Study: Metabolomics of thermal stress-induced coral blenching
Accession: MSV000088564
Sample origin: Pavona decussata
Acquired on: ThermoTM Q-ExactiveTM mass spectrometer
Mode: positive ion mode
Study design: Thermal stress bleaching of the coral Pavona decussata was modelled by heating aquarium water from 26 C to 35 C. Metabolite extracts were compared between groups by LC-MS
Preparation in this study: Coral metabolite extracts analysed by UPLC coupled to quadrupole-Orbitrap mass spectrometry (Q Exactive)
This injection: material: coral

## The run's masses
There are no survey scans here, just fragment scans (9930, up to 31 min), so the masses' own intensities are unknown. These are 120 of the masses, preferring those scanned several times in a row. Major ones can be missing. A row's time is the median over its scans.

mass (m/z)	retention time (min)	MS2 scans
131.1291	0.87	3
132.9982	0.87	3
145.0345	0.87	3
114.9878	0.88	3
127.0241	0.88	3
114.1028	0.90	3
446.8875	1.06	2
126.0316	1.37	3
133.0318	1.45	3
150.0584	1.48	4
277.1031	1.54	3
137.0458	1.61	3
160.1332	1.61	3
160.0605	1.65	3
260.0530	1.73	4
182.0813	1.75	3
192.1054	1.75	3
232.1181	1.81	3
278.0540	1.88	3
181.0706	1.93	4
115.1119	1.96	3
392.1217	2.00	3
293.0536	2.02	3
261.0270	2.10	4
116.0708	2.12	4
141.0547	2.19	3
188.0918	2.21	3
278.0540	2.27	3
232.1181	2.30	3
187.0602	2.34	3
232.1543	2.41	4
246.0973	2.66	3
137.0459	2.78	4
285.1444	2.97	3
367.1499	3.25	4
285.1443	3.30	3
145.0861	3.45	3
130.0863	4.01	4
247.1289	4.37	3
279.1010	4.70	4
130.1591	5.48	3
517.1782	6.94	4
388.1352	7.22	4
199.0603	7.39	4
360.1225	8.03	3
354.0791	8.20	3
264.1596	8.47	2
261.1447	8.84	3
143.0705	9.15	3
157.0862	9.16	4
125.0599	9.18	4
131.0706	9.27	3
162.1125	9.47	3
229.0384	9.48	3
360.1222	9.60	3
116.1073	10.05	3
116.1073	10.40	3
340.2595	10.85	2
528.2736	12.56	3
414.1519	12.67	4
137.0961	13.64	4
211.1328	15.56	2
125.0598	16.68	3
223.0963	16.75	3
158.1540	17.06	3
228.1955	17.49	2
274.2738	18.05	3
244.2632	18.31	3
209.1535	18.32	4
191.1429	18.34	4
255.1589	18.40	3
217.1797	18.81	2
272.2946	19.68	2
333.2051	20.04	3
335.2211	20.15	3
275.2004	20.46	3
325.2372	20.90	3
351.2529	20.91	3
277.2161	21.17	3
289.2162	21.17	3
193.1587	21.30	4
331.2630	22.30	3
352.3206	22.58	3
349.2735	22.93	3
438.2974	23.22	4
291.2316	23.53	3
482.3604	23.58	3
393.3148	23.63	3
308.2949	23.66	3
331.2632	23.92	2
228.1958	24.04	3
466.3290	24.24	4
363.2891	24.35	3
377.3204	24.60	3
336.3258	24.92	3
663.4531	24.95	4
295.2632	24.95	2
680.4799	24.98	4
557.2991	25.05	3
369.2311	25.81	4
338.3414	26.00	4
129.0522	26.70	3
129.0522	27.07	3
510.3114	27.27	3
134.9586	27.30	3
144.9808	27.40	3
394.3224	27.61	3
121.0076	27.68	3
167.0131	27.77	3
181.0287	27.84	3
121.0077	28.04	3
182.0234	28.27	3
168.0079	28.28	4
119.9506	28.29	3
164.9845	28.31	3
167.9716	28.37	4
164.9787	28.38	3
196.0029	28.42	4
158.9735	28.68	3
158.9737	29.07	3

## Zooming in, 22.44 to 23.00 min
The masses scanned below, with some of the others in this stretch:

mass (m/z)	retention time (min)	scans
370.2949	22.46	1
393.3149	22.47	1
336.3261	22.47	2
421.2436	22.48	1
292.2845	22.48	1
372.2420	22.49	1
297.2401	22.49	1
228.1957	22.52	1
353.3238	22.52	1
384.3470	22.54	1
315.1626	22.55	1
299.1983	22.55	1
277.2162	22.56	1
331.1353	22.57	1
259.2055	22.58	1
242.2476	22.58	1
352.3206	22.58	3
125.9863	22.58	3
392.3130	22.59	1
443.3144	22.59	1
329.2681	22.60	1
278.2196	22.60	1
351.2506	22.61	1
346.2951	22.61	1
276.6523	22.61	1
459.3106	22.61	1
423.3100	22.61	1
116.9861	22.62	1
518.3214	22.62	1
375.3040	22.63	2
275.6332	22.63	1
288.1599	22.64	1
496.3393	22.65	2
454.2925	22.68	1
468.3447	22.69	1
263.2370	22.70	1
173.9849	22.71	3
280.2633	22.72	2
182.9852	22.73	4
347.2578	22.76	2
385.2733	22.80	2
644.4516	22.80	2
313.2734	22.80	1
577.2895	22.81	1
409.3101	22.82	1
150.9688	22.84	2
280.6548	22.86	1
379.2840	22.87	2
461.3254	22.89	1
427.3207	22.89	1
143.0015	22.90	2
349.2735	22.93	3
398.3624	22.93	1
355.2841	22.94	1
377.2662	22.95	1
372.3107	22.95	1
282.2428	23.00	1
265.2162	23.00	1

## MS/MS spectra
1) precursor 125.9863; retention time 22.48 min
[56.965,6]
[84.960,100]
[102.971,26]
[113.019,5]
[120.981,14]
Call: Reads as calcium adduct ion (CaC3H4NO2+).

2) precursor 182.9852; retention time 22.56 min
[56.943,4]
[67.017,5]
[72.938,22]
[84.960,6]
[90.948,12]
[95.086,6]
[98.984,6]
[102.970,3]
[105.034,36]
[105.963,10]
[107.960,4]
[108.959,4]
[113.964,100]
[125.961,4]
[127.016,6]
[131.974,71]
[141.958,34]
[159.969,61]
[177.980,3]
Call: Reads as inorganic or metal-containing ion.

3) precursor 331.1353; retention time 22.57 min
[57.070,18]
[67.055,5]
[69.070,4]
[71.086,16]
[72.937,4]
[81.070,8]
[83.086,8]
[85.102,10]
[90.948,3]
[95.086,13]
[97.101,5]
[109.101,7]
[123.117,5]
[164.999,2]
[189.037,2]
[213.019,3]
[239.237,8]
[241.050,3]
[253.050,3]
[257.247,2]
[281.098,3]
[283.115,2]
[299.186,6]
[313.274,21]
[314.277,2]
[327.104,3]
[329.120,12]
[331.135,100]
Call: Low-mass fragments fit 123.117 C9H15+, 109.101 C8H13+, 97.101 C7H13+, 95.086 C7H11+, 85.102 C6H13+, 83.086 C6H11+, 81.070 C6H9+, 71.086 C5H11+, 69.070 C5H9+, 67.055 C5H7+, 57.070 C4H9+.

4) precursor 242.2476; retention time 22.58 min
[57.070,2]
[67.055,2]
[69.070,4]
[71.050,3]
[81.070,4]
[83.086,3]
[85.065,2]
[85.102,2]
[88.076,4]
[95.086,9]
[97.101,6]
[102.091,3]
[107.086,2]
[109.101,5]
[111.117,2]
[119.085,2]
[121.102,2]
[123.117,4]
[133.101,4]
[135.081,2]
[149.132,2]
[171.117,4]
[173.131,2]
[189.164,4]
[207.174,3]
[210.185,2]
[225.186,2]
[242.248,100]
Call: C15H32NO+; most likely C15H31NO as [M+H]+. No structure assigned.
Annotated peaks: 242.248 C15H32NO+ (precursor) | 123.117 C9H15+ | 121.102 C9H13+ | 111.117 C8H15+ | 109.101 C8H13+ | 107.086 C8H11+ | 102.091 C5H12NO+ | 97.101 C7H13+ | 95.086 C7H11+ | 88.076 C4H10NO+ | 85.102 C6H13+ | 85.065 C5H9O+ | 83.086 C6H11+ | 81.070 C6H9+ | 71.050 C4H7O+ | 69.070 C5H9+ | 67.055 C5H7+ | 57.070 C4H9+

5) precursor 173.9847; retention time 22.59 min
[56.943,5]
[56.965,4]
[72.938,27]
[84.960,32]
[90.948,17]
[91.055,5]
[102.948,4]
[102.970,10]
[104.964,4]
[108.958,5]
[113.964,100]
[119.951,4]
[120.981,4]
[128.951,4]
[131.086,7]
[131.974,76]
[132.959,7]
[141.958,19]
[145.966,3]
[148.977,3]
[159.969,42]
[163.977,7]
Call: Reads as inorganic or metal-containing ion.

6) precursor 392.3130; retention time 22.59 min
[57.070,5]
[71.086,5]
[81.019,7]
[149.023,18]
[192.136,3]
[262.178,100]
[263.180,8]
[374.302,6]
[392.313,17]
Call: Formula candidates: C19H42N3O5+, score 0.27. Low-mass fragments fit 71.086 C5H11+.

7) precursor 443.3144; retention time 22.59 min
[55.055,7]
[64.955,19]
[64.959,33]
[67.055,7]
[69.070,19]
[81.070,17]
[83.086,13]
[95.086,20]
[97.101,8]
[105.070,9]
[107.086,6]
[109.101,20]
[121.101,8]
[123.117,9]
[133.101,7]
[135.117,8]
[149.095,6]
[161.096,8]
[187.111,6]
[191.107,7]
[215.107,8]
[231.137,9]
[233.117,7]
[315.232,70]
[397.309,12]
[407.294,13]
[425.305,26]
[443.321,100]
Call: Losses from the precursor: H2O to 425.305, 2 H2O to 407.294, CH2O2 to 397.309. Low-mass fragments fit 135.117 C10H15+, 133.101 C10H13+, 123.117 C9H15+, 121.101 C9H13+, 109.101 C8H13+, 107.086 C8H11+, 105.070 C8H9+, 97.101 C7H13+, 95.086 C7H11+, 83.086 C6H11+, 81.070 C6H9+, 69.070 C5H9+, 67.055 C5H7+, 55.055 C4H7+.

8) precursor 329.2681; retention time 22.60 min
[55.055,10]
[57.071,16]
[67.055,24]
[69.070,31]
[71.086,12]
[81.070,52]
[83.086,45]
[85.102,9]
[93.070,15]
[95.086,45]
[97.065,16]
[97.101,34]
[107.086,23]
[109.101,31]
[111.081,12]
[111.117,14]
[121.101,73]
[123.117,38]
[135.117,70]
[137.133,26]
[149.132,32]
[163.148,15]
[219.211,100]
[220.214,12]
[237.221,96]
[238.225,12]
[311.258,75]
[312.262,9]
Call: Probably MG 16:1, C19H36O4, as [M+H]+.
Annotated peaks: 311.258 C19H35O3+ (H2O lost) | 237.221 C16H29O+ (C3H8O3 lost) | 219.211 C16H27+ | 163.148 C12H19+ | 149.132 C11H17+ | 137.133 C10H17+ | 135.117 C10H15+ | 123.117 C9H15+ | 121.101 C9H13+ | 111.117 C8H15+ | 111.081 C7H11O+ | 109.101 C8H13+ | 107.086 C8H11+ | 97.101 C7H13+ | 97.065 C6H9O+ | 95.086 C7H11+ | 93.070 C7H9+ | 85.102 C6H13+ | 83.086 C6H11+ | 81.070 C6H9+ | 71.086 C5H11+ | 69.070 C5H9+ | 67.055 C5H7+ | 57.071 C4H9+ | 55.055 C4H7+

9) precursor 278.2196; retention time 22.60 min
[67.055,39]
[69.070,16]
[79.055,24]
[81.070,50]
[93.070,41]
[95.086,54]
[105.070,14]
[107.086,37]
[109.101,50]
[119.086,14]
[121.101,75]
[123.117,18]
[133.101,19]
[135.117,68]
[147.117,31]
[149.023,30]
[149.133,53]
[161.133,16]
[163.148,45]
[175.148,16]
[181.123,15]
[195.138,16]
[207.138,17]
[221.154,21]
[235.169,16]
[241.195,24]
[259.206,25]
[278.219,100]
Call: Ion formula probably C18H29O2+. The selected precursor is its M+1 isotope peak.

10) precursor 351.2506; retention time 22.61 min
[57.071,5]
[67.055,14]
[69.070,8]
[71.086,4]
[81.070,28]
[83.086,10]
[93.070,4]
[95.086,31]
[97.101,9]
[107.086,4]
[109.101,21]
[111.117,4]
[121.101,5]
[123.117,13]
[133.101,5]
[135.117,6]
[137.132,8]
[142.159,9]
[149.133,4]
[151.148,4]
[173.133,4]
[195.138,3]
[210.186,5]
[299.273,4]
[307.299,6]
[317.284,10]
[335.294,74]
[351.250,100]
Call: Appears at about the same time as scan 8, and the two masses fit one molecule, C19H36O4, as [M+H]+ there and [M+Na]+ here. So this ion is probably C19H36NaO4+.
Annotated peaks: 351.250 C19H36NaO4+ (precursor) | 195.138 C12H19O2+ | 173.133 C13H17+ | 151.148 C11H19+ | 149.133 C11H17+ | 137.132 C10H17+ | 135.117 C10H15+ | 133.101 C10H13+ | 123.117 C9H15+ | 121.101 C9H13+ | 111.117 C8H15+ | 109.101 C8H13+ | 107.086 C8H11+ | 97.101 C7H13+ | 95.086 C7H11+ | 93.070 C7H9+ | 83.086 C6H11+ | 81.070 C6H9+ | 71.086 C5H11+ | 69.070 C5H9+ | 67.055 C5H7+ | 57.071 C4H9+

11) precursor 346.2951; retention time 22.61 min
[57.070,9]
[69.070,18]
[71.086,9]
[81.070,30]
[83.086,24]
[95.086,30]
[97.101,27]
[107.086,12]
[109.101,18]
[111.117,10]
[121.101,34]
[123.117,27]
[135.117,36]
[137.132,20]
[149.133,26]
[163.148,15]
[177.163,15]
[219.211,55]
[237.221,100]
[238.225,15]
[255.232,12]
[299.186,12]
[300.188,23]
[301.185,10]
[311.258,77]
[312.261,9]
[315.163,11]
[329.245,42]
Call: Appears at about the same time as scan 8, and together they fit one molecule, C19H36O4, as [M+H]+ there and [M+NH4]+ here. The ion is then C19H40NO4+.
Annotated peaks: 311.258 C19H35O3+ (H2O + NH3 lost) | 255.232 C16H31O2+ (C3H9NO2 lost) | 237.221 C16H29O+ | 219.211 C16H27+ | 177.163 C13H21+ | 163.148 C12H19+ | 149.133 C11H17+ | 137.132 C10H17+ | 135.117 C10H15+ | 123.117 C9H15+ | 121.101 C9H13+ | 111.117 C8H15+ | 109.101 C8H13+ | 107.086 C8H11+ | 97.101 C7H13+ | 95.086 C7H11+ | 83.086 C6H11+ | 81.070 C6H9+ | 71.086 C5H11+ | 69.070 C5H9+ | 57.070 C4H9+

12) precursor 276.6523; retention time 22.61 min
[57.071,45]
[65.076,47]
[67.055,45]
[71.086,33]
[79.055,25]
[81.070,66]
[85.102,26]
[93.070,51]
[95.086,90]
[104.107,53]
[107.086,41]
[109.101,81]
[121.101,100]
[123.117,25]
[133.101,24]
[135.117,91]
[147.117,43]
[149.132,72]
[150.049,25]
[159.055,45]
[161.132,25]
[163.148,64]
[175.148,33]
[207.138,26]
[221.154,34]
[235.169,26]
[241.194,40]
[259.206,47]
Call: Low-mass fragments fit 71.086 C5H11+, 67.055 C5H7+, 57.071 C4H9+.

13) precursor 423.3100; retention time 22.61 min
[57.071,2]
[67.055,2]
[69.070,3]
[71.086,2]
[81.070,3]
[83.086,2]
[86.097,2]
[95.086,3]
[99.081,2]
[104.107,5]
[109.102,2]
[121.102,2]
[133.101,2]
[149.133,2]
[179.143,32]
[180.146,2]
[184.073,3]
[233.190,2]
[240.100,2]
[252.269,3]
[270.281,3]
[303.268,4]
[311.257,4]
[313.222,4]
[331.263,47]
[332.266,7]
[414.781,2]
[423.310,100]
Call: C25H43O5+; most likely C25H42O5 as [M+H]+. No structure assigned.
Annotated peaks: 423.310 C25H43O5+ (precursor) | 331.263 C22H35O2+ (C3H8O3 lost) | 311.257 C19H35O3+ | 303.268 C21H35O+ | 179.143 C12H19O+ | 149.133 C11H17+ | 121.102 C9H13+ | 109.102 C8H13+ | 99.081 C6H11O+ | 95.086 C7H11+ | 83.086 C6H11+ | 81.070 C6H9+ | 71.086 C5H11+ | 69.070 C5H9+ | 67.055 C5H7+ | 57.071 C4H9+
Chance of each structure for C25H42O5 [M+H]+: 15% CCCCCc1oc(C=CCCCCCCCCC(=O)OCC(O)CO)c(C)c1C (in silico) | 85% something else

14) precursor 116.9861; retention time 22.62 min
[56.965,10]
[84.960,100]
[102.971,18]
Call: Reads as inorganic or metal-containing ion.

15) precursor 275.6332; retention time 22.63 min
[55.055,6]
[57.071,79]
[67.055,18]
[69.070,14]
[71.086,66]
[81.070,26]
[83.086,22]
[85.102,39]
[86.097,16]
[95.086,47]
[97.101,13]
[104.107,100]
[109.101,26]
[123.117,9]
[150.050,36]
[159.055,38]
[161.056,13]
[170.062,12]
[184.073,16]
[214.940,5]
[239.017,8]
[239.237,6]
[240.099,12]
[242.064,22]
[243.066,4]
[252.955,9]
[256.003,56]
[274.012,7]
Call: Low-mass fragments fit 71.086 C5H11+, 69.070 C5H9+, 67.055 C5H7+, 57.071 C4H9+, 55.055 C4H7+.

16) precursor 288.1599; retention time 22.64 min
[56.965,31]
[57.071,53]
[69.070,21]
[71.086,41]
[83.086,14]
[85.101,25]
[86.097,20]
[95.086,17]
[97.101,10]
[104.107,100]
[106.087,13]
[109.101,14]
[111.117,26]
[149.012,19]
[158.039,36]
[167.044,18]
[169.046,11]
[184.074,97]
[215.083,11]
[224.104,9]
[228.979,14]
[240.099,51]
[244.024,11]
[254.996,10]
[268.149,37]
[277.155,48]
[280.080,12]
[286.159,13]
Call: Low-mass fragments fit 111.117 C8H15+, 109.101 C8H13+, 106.087 C4H12NO2+, 104.107 C5H14NO+, 97.101 C7H13+, 95.086 C7H11+, 86.097 C5H12N+, 85.101 C6H13+, 83.086 C6H11+, 71.086 C5H11+, 69.070 C5H9+, 57.071 C4H9+. Possible markers: 104.107 (choline).

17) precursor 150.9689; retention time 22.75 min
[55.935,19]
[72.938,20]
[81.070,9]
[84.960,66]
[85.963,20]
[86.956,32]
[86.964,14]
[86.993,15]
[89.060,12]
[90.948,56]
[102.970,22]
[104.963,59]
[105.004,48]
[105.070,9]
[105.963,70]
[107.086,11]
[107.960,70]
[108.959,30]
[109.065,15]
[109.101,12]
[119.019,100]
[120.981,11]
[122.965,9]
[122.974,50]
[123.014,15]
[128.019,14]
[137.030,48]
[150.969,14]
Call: Losses from the precursor: CO to 122.974, C2H2O to 108.959, CH2O2 to 104.963, C2H4O2 to 90.948.

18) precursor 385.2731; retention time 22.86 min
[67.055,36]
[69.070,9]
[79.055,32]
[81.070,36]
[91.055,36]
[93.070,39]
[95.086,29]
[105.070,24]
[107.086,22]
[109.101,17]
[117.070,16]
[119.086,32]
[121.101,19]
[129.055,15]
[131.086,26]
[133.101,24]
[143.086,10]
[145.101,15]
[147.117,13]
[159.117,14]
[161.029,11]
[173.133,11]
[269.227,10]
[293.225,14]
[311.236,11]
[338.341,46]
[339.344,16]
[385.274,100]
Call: The ion is C25H37O3+.
Annotated peaks: 385.274 C25H37O3+ (precursor) | 311.236 C22H31O+ (C3H6O2 lost) | 269.227 C20H29+ | 173.133 C13H17+ | 159.117 C12H15+ | 147.117 C11H15+ | 145.101 C11H13+ | 143.086 C11H11+ | 133.101 C10H13+ | 131.086 C10H11+ | 129.055 C6H9O3+ | 121.101 C9H13+ | 119.086 C9H11+ | 117.070 C9H9+ | 109.101 C8H13+ | 107.086 C8H11+ | 105.070 C8H9+ | 95.086 C7H11+ | 93.070 C7H9+ | 91.055 C7H7+ | 81.070 C6H9+ | 79.055 C6H7+ | 69.070 C5H9+ | 67.055 C5H7+

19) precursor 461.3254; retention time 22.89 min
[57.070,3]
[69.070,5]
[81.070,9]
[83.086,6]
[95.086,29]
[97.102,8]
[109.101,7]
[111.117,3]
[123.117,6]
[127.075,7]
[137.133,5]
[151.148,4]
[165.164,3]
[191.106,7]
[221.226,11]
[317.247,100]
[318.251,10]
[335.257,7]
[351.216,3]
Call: C28H45O5+; most likely C28H44O5 as [M+H]+. No structure assigned.
Annotated peaks: 317.247 C21H33O2+ | 221.226 C16H29+ | 191.106 C12H15O2+ | 137.133 C10H17+ | 127.075 C7H11O2+ | 123.117 C9H15+ | 109.101 C8H13+ | 97.102 C7H13+ | 95.086 C7H11+ | 83.086 C6H11+ | 81.070 C6H9+ | 69.070 C5H9+
Chance of each structure for C28H44O5 [M+H]+: 37% Chaxine D, CC(C)C(C)CCC(C)C1CCC2C(=CC(=O)OC3(C)CCC(O)CC3=O)C(=O)CCC21C | 63% something else

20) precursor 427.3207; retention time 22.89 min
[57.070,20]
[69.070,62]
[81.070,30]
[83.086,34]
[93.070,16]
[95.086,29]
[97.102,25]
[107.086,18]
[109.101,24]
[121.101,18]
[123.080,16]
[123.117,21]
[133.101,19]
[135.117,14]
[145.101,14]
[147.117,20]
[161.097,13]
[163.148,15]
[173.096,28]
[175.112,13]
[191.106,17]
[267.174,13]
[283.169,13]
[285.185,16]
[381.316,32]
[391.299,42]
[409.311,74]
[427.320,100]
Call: C28H43O3+; most likely C28H42O3 as [M+H]+. No structure assigned. Class: Steroids and steroid derivatives.
Annotated peaks: 427.320 C28H43O3+ (precursor) | 409.311 C28H41O2+ (H2O lost) | 381.316 C27H41O+ (CH2O2 lost) | 285.185 C19H25O2+ | 283.169 C19H23O2+ | 267.174 C19H23O+ | 191.106 C12H15O2+ | 175.112 C12H15O+ | 173.096 C12H13O+ | 163.148 C12H19+ | 161.097 C11H13O+ | 147.117 C11H15+ | 145.101 C11H13+ | 135.117 C10H15+ | 133.101 C10H13+ | 123.117 C9H15+ | 123.080 C8H11O+ | 121.101 C9H13+ | 109.101 C8H13+ | 107.086 C8H11+ | 97.102 C7H13+ | 95.086 C7H11+ | 93.070 C7H9+ | 83.086 C6H11+ | 81.070 C6H9+ | 69.070 C5H9+ | 57.070 C4H9+
Chance of each structure for C28H42O3 [M+H]+: 7% 5,8-Epidioxyergosta-6,9(11),22-trien-3-ol, CC(C)C(C)C=CC(C)C1CCC2C34C=CC5(CC(O)CCC5(C)C3=CCC12C)OO4 | 6% CC(C)C(C)C=CC(C)C1CCC2C3C(=O)C4OC45CC(O)CCC5(C)C3=CCC12C | 87% something else

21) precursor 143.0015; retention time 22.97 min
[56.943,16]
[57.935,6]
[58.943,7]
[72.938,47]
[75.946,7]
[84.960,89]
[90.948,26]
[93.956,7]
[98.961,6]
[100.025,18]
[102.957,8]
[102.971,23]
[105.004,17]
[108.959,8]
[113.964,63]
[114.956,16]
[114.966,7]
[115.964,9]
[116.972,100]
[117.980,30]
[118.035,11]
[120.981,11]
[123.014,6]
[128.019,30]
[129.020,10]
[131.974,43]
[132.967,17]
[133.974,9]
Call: Reads as inorganic or metal-containing ion.

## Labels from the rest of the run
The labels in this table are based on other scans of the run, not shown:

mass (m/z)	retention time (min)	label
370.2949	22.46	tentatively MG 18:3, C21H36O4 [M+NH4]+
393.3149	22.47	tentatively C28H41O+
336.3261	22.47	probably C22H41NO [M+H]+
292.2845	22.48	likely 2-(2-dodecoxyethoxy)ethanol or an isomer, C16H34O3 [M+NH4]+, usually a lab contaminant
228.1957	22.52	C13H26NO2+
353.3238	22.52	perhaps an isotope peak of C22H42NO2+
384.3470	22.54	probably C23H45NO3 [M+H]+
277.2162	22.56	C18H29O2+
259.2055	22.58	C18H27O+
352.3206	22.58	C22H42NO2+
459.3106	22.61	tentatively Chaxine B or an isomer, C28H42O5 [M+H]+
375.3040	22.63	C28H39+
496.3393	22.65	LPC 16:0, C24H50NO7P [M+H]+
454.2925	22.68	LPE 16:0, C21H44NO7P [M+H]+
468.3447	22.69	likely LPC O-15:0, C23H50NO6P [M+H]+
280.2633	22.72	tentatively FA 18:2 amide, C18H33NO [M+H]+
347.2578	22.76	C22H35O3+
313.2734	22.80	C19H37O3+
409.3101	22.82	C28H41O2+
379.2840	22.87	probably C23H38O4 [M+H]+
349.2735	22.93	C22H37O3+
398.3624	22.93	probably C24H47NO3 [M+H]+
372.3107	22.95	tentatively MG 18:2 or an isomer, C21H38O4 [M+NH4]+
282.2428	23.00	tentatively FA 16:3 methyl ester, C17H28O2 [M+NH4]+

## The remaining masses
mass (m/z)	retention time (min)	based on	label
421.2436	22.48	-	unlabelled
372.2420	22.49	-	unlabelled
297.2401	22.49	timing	probably [M+Na]+ of the molecule that gives 292.2845 (likely 2-(2-dodecoxyethoxy)ethanol or an isomer), usually a lab contaminant
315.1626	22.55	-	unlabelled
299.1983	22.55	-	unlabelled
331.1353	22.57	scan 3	unlabelled
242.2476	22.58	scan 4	probably C15H31NO [M+H]+
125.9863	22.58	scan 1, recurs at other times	probably a calcium adduct ion (perhaps background, or a peak's tail)
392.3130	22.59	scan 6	unlabelled
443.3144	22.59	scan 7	unlabelled
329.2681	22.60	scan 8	likely MG 16:1, C19H36O4 [M+H]+
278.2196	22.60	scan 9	perhaps an isotope peak of C18H29O2+
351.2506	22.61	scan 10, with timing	probably [M+Na]+ of the molecule that gives 329.2681 (likely MG 16:1)
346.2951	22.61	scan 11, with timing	probably [M+NH4]+ of the molecule that gives 329.2681 (likely MG 16:1)
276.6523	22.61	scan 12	unlabelled
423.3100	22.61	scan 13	probably C25H42O5 [M+H]+
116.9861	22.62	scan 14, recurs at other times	probably an inorganic or metal-containing ion (perhaps background, or a peak's tail)
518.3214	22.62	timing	probably [M+Na]+ of the molecule that gives 496.3393 (LPC 16:0)
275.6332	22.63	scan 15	unlabelled
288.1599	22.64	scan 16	unlabelled
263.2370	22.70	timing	probably [M+H-NH3]+ of the molecule that gives 280.2633 (tentatively FA 18:2 amide)
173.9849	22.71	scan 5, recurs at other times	probably an inorganic or metal-containing ion (perhaps background, or a peak's tail)
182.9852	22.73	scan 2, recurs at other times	probably an inorganic or metal-containing ion (perhaps background, or a peak's tail)
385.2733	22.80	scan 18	C25H37O3+
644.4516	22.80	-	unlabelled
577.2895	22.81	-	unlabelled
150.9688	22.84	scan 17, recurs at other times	unlabelled (perhaps background, or a peak's tail)
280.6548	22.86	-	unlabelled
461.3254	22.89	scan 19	probably C28H44O5 [M+H]+
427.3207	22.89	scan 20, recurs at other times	probably C28H42O3 [M+H]+ (perhaps background, or a peak's tail)
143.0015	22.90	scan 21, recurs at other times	probably an inorganic or metal-containing ion (perhaps background, or a peak's tail)
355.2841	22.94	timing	probably [M+H]+ of the molecule that gives 372.3107 (tentatively MG 18:2 or an isomer)
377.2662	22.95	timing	probably [M+Na]+ of the molecule that gives 372.3107 (tentatively MG 18:2 or an isomer)
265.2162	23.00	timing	probably [M+H]+ of the molecule that gives 282.2428 (tentatively FA 16:3 methyl ester)

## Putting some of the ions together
- At 22.48 min, 2 masses probably come from one molecule, likely 2-(2-dodecoxyethoxy)ethanol or an isomer (C16H34O3), usually a lab contaminant: 292.2845 [M+NH4]+ and 297.2401 [M+Na]+.
- At 22.60 min, 3 masses probably come from one molecule, likely MG 16:1 (C19H36O4): 329.2681 [M+H]+, 351.2506 [M+Na]+ and 346.2951 [M+NH4]+.
- At 22.65 min, 2 masses probably come from one molecule, LPC 16:0 (C24H50NO7P): 496.3393 [M+H]+ and 518.3214 [M+Na]+.
- At 22.72 min, 2 masses probably come from one molecule, tentatively FA 18:2 amide (C18H33NO): 280.2633 [M+H]+ and 263.2370 [M+H-NH3]+.
- At 22.95 min, 3 masses probably come from one molecule, tentatively MG 18:2 or an isomer (C21H38O4): 372.3107 [M+NH4]+, 355.2841 [M+H]+ and 377.2662 [M+Na]+.
- At 23.00 min, 2 masses probably come from one molecule, tentatively FA 16:3 methyl ester (C17H28O2): 282.2428 [M+NH4]+ and 265.2162 [M+H]+.